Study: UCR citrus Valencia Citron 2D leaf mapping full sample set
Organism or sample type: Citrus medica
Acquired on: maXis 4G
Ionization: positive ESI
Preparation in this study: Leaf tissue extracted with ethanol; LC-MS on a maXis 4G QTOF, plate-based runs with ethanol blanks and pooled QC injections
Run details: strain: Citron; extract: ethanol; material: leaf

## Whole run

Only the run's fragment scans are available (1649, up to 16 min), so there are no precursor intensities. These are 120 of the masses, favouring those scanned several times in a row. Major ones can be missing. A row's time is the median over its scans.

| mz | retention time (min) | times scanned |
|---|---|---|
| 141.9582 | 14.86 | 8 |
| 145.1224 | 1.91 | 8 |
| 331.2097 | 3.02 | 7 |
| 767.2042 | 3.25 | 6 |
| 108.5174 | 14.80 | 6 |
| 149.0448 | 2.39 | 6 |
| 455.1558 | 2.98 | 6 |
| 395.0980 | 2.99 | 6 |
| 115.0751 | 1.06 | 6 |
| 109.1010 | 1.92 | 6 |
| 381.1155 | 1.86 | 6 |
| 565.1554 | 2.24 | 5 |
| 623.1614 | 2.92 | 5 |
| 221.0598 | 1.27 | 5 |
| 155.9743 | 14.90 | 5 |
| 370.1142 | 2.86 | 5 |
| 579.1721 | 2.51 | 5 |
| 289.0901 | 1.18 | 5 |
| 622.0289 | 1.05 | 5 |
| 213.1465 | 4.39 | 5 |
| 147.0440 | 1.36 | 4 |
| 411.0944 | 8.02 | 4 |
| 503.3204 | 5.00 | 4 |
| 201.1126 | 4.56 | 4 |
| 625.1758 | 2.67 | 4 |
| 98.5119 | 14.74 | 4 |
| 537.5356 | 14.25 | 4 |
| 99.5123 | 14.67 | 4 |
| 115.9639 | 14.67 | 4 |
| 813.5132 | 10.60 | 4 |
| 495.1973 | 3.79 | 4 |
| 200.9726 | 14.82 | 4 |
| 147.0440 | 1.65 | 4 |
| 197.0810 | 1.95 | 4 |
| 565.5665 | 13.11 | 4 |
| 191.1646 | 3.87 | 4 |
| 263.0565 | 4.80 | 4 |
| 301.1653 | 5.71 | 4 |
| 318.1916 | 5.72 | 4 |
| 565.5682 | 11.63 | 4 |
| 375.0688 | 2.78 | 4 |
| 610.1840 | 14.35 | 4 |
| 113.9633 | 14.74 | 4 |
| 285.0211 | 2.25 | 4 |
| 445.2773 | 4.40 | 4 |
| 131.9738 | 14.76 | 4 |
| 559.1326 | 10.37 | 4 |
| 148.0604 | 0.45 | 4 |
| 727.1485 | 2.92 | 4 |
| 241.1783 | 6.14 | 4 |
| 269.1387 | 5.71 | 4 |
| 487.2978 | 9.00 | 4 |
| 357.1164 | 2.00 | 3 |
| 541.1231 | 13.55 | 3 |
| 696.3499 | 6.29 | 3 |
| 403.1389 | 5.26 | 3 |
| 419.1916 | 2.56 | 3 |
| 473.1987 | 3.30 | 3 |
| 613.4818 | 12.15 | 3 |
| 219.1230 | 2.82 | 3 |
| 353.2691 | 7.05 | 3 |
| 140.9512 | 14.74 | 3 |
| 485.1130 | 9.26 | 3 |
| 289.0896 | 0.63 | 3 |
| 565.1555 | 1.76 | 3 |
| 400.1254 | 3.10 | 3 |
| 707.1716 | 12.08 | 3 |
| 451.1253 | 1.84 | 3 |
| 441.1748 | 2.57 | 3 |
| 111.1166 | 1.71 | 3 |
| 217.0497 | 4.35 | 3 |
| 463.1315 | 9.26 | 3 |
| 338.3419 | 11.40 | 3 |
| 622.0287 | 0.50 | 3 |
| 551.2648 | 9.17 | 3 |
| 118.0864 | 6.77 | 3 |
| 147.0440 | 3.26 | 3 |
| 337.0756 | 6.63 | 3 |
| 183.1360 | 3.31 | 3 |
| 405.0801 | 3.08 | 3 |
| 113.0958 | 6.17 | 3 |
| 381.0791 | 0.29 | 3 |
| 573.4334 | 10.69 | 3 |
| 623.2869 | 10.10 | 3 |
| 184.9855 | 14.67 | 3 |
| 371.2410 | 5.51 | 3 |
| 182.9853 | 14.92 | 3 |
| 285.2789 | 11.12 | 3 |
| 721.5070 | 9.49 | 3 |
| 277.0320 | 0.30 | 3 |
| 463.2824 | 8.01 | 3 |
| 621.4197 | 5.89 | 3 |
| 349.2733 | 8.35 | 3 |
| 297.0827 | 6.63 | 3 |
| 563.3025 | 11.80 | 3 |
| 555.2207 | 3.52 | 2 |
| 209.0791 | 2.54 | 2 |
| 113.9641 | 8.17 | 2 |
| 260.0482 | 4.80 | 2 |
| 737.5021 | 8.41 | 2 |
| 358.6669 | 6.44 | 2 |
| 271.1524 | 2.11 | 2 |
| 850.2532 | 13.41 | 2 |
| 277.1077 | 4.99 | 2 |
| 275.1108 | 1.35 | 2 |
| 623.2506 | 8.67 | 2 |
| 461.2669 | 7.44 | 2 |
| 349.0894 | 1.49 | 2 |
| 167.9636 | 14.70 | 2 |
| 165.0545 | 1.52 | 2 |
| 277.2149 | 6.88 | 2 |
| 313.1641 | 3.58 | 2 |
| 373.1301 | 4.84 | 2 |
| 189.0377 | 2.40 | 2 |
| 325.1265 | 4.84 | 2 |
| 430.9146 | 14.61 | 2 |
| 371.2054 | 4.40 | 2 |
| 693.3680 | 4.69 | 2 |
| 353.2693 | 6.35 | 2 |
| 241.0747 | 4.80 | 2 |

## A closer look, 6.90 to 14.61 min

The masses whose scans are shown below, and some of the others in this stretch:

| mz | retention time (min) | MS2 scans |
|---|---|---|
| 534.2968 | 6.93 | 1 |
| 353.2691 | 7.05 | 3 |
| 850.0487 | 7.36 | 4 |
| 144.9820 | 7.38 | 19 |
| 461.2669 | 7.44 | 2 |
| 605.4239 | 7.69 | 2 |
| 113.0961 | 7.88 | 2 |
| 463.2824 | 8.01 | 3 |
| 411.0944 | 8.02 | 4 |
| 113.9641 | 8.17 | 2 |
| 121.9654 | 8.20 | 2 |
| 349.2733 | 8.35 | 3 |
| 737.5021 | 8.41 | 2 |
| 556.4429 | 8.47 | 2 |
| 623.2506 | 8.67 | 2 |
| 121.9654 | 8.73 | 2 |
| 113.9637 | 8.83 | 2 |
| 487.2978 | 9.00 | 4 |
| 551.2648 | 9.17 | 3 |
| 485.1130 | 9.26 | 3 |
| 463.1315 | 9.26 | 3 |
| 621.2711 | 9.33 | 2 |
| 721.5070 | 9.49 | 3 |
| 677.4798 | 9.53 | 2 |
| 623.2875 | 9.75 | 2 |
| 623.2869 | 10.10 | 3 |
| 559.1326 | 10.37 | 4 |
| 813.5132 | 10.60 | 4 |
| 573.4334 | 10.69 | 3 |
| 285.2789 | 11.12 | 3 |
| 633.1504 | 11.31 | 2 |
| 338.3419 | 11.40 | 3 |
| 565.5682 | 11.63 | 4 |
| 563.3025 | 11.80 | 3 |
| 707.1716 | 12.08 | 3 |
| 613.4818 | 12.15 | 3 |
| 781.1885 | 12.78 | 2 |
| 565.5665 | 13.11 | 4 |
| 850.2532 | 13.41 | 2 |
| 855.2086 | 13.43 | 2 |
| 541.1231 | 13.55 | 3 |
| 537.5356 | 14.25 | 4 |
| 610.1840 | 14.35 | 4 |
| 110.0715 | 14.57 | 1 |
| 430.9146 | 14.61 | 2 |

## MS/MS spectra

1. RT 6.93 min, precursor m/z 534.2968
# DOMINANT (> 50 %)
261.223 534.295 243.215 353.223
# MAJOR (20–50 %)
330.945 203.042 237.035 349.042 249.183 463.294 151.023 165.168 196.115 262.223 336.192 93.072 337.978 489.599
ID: No confident match or formula.

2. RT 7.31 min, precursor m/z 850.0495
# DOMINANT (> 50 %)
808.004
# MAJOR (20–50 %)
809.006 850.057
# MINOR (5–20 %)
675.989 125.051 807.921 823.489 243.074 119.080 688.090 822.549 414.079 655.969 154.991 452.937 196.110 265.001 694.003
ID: Precursor loses C3H6 to 808.004.

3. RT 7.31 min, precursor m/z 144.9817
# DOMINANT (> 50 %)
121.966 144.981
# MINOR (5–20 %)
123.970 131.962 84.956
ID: Ion formula probably C2H7ClO3P+. Some main peaks are unassigned, so the spectrum may be mixed.

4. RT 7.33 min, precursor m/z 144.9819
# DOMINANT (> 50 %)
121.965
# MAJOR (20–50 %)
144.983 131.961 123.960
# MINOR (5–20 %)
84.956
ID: Reads as inorganic or metal-containing ion.

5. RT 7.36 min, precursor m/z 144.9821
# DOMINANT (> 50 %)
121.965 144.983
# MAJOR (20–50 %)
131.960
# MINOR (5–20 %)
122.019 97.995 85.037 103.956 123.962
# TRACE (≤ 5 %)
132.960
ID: Ion formula probably C5H2N2NaS+. This scan alone may not settle the call. Some main peaks are unassigned, so the spectrum may be mixed.

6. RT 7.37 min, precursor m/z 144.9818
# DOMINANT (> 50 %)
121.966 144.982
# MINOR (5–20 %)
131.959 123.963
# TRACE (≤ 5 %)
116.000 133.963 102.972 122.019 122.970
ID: Reads as inorganic or metal-containing ion.

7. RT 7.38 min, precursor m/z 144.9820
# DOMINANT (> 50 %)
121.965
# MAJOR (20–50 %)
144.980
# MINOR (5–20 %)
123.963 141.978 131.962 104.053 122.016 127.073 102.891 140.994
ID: Reads as inorganic or metal-containing ion.

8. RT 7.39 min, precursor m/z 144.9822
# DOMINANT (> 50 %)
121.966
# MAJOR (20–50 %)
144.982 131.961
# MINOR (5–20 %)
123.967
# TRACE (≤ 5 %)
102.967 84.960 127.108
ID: Reads as inorganic or metal-containing ion.

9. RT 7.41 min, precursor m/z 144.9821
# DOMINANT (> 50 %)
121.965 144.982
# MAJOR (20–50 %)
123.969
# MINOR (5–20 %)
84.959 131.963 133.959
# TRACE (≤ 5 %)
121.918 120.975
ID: Reads as inorganic or metal-containing ion.

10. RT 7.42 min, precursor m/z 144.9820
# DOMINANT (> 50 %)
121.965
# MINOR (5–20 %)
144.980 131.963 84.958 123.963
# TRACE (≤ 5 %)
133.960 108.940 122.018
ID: Reads as inorganic or metal-containing ion.

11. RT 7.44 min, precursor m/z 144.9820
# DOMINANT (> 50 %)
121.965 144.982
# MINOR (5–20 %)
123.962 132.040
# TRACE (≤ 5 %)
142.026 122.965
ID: Ion formula probably C2H7ClO3P+. Some main peaks are unassigned, so the spectrum may be mixed.

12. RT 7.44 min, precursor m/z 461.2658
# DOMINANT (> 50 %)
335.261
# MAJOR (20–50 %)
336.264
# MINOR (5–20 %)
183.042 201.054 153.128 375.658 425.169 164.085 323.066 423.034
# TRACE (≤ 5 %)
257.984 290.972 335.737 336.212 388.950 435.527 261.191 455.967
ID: Ion formula probably C23H42O7P+.

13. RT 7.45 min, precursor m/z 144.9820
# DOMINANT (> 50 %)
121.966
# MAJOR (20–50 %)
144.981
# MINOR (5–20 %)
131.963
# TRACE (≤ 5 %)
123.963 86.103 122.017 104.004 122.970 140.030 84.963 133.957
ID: Ion formula probably C5H2N2NaS+. This scan alone may not settle the call. Some main peaks are unassigned, so the spectrum may be mixed.

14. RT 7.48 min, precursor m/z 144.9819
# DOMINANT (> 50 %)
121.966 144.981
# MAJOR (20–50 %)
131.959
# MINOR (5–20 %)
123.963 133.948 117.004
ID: Reads as inorganic or metal-containing ion.

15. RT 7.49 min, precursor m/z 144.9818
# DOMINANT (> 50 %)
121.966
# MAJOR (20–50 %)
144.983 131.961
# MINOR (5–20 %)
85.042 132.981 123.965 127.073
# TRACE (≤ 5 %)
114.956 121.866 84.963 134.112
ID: Reads as inorganic or metal-containing ion.

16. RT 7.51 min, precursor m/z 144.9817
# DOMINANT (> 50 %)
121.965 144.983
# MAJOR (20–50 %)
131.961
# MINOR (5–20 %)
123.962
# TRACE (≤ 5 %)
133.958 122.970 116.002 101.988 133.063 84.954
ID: Reads as inorganic or metal-containing ion.

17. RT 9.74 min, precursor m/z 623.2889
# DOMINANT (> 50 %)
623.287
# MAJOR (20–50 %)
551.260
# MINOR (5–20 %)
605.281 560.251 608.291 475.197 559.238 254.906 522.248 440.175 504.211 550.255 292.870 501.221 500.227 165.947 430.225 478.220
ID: Ion formula probably C36H39N4O6+. This scan alone may not settle the call.
Candidates for C36H38N4O6 [M+H]+, with the chance of each:
COC(=O)CCC1=C(C)c2cc3[nH]c(cc4[nH]c(cc5nc(cc1n2)C(CCC(=O)OC)=C5C)c(C1CO1)c4C)c(C1CO1)c3C (0.09)
C=Cc1c2[nH]c(c1C)C=C1NC(=C3c4[nH]c(c(C)c4C(=O)C3C(=O)OC)C=c3[nH]c(c(C=O)c3CC)=C2)C(CCC(=O)OC)C1C (0.05)
something else (0.86)
Peaks:
478.220 C28H32NO6+
504.211 C28H30N3O6+
550.255 C35H36NO5+
551.260 C33H35N4O4+
560.251 C35H34N3O4+
623.287 C36H39N4O6+ precursor

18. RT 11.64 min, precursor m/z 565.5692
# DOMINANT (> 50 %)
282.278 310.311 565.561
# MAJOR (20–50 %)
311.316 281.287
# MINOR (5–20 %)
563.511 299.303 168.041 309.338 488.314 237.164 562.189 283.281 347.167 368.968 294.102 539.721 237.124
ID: Likely N-[2-(hexadecanoylamino)ethyl]octadecanamide, CCCCCCCCCCCCCCCCCC(=O)NCCNC(=O)CCCCCCCCCCCCCCC or a close isomer (C36H72N2O2, [M+H]+). Class: Fatty Acyls. This scan alone may not settle the call.
Peaks:
282.278 C18H36NO+
299.303 C18H39N2O+
310.311 C20H40NO+
565.561 C36H73N2O2+ precursor

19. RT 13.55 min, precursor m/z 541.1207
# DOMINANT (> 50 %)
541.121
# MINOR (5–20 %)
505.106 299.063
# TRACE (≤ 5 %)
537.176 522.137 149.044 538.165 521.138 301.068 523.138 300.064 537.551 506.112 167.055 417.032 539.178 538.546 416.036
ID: No confident match or formula.

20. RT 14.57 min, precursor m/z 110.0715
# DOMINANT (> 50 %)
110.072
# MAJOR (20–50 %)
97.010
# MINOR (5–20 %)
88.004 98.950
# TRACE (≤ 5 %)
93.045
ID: Ion formula probably C5H8N3+.

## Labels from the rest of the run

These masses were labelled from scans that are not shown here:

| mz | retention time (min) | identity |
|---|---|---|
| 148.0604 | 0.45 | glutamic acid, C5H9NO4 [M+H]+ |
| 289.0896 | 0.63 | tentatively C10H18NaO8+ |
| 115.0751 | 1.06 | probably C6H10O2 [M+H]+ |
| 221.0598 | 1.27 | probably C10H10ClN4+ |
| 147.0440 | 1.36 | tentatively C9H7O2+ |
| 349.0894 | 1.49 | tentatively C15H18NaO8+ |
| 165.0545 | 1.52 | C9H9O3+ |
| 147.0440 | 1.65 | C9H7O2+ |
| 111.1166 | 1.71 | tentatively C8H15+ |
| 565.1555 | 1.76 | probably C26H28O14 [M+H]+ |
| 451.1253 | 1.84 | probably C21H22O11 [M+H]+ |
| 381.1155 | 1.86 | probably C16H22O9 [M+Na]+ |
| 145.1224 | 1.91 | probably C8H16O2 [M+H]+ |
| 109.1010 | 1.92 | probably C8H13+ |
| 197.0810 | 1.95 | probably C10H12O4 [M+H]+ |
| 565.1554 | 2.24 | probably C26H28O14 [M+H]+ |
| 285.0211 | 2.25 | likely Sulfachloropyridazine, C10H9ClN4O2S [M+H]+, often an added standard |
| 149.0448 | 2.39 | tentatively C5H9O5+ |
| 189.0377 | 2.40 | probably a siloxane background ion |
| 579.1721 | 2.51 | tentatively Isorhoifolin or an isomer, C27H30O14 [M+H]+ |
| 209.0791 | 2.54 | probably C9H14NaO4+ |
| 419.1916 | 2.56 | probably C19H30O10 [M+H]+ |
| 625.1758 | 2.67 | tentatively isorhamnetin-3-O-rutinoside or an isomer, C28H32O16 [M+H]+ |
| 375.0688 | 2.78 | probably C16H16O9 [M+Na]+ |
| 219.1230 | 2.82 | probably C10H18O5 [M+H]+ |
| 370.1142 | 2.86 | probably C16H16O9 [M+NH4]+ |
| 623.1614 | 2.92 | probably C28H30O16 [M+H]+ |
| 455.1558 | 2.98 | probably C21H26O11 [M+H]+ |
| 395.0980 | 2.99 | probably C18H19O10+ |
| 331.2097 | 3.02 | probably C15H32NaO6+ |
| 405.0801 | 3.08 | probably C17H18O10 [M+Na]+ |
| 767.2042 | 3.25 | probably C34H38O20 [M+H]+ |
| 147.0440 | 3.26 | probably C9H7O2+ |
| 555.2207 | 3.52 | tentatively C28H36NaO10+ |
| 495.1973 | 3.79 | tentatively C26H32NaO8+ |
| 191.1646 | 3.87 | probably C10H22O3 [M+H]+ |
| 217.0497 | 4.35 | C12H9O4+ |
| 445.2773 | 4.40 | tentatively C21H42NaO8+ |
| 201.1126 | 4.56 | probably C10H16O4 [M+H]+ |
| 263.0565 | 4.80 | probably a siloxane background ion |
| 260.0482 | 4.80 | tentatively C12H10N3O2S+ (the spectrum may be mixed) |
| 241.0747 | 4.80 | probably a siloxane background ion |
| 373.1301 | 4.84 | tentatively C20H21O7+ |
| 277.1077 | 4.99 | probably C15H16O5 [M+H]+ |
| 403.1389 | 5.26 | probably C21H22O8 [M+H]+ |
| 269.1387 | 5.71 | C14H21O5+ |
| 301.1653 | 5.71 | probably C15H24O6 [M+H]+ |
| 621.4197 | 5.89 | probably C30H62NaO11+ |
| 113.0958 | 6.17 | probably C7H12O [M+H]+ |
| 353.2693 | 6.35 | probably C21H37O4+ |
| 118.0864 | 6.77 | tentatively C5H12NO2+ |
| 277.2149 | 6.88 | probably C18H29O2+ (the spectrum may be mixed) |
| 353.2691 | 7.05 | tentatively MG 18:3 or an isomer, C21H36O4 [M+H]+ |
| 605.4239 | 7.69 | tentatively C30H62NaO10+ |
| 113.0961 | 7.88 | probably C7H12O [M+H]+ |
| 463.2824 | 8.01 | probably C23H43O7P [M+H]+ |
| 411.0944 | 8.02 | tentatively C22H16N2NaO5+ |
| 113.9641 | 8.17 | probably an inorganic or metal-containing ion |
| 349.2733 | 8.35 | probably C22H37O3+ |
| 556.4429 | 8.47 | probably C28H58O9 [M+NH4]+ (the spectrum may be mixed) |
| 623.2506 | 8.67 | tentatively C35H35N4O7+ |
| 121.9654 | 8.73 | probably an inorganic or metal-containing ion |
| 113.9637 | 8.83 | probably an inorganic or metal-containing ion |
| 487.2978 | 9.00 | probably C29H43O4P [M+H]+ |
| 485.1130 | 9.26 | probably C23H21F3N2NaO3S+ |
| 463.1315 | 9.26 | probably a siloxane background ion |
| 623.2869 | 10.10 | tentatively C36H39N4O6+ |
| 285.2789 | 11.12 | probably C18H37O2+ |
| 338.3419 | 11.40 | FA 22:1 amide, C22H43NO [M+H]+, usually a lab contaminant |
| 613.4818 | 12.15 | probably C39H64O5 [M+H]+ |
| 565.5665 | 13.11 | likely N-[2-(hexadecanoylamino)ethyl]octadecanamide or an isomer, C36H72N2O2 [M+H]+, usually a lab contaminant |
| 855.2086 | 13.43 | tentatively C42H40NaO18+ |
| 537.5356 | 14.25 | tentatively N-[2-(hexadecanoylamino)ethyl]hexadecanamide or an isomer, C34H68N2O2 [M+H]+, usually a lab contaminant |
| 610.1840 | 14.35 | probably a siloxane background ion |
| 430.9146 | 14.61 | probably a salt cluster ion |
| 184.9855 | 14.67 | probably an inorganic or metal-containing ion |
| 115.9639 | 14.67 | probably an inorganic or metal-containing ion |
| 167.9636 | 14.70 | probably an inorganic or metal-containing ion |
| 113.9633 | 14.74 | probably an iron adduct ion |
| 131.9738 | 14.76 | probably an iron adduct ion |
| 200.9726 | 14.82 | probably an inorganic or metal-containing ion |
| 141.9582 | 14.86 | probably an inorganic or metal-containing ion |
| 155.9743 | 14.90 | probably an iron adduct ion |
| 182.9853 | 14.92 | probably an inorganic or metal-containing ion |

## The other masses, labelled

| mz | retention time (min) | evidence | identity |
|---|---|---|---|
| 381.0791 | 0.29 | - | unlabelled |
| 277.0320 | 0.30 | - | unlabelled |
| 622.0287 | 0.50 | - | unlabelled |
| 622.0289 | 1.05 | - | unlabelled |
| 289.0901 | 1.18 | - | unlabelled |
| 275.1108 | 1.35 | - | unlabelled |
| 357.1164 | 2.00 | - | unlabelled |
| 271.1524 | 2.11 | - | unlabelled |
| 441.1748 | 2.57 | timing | probably [M+Na]+ of the molecule that gives 419.1916 (C19H30O10) |
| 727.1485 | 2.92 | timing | probably [2M+Na]+ of the molecule that gives 370.1142 (C16H16O9) |
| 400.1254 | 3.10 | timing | probably [M+NH4]+ of the molecule that gives 405.0801 (C17H18O10) |
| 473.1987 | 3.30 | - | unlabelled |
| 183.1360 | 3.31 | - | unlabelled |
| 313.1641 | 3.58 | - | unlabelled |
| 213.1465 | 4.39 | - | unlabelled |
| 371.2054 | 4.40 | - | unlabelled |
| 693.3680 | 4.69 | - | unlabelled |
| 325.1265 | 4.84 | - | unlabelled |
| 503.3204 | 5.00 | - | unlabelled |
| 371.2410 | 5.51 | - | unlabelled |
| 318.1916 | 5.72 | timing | probably [M+NH4]+ of the molecule that gives 301.1653 (C15H24O6) |
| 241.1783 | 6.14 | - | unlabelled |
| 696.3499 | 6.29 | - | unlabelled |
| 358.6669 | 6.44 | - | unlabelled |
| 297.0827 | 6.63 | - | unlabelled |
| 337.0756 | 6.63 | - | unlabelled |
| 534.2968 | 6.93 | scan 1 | unlabelled |
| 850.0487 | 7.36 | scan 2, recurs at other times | unlabelled (perhaps background, or a peak's tail) |
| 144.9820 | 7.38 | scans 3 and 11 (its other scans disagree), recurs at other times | tentatively C2H7ClO3P+ (the spectrum may be mixed) (perhaps background, or a peak's tail) |
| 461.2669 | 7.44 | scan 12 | tentatively C23H42O7P+ |
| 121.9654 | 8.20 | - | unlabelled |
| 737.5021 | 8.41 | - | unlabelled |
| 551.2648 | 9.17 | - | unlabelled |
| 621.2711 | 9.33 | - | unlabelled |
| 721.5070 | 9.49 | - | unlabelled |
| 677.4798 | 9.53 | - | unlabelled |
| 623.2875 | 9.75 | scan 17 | tentatively C36H39N4O6+ |
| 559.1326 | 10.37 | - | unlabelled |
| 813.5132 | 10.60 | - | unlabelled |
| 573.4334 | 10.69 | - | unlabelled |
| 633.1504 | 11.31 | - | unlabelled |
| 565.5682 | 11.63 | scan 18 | likely N-[2-(hexadecanoylamino)ethyl]octadecanamide or an isomer, C36H72N2O2 [M+H]+, usually a lab contaminant |
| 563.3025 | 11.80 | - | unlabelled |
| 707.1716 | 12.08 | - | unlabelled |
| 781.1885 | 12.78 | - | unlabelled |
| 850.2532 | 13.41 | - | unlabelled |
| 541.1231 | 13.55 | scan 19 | unlabelled |
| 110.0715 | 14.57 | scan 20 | tentatively C5H8N3+ |
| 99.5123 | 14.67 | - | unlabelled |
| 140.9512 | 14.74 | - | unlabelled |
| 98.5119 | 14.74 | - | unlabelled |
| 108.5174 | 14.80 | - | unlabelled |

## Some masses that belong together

- At 2.56 min, 2 masses probably come from one molecule, C19H30O10: 419.1916 [M+H]+ and 441.1748 [M+Na]+.
- At 2.86 min, 2 masses probably come from one molecule, C16H16O9: 370.1142 [M+NH4]+ and 727.1485 [2M+Na]+.
- At 3.08 min, 2 masses probably come from one molecule, C17H18O10: 405.0801 [M+Na]+ and 400.1254 [M+NH4]+.
- At 5.71 min, 2 masses probably come from one molecule, C15H24O6: 301.1653 [M+H]+ and 318.1916 [M+NH4]+.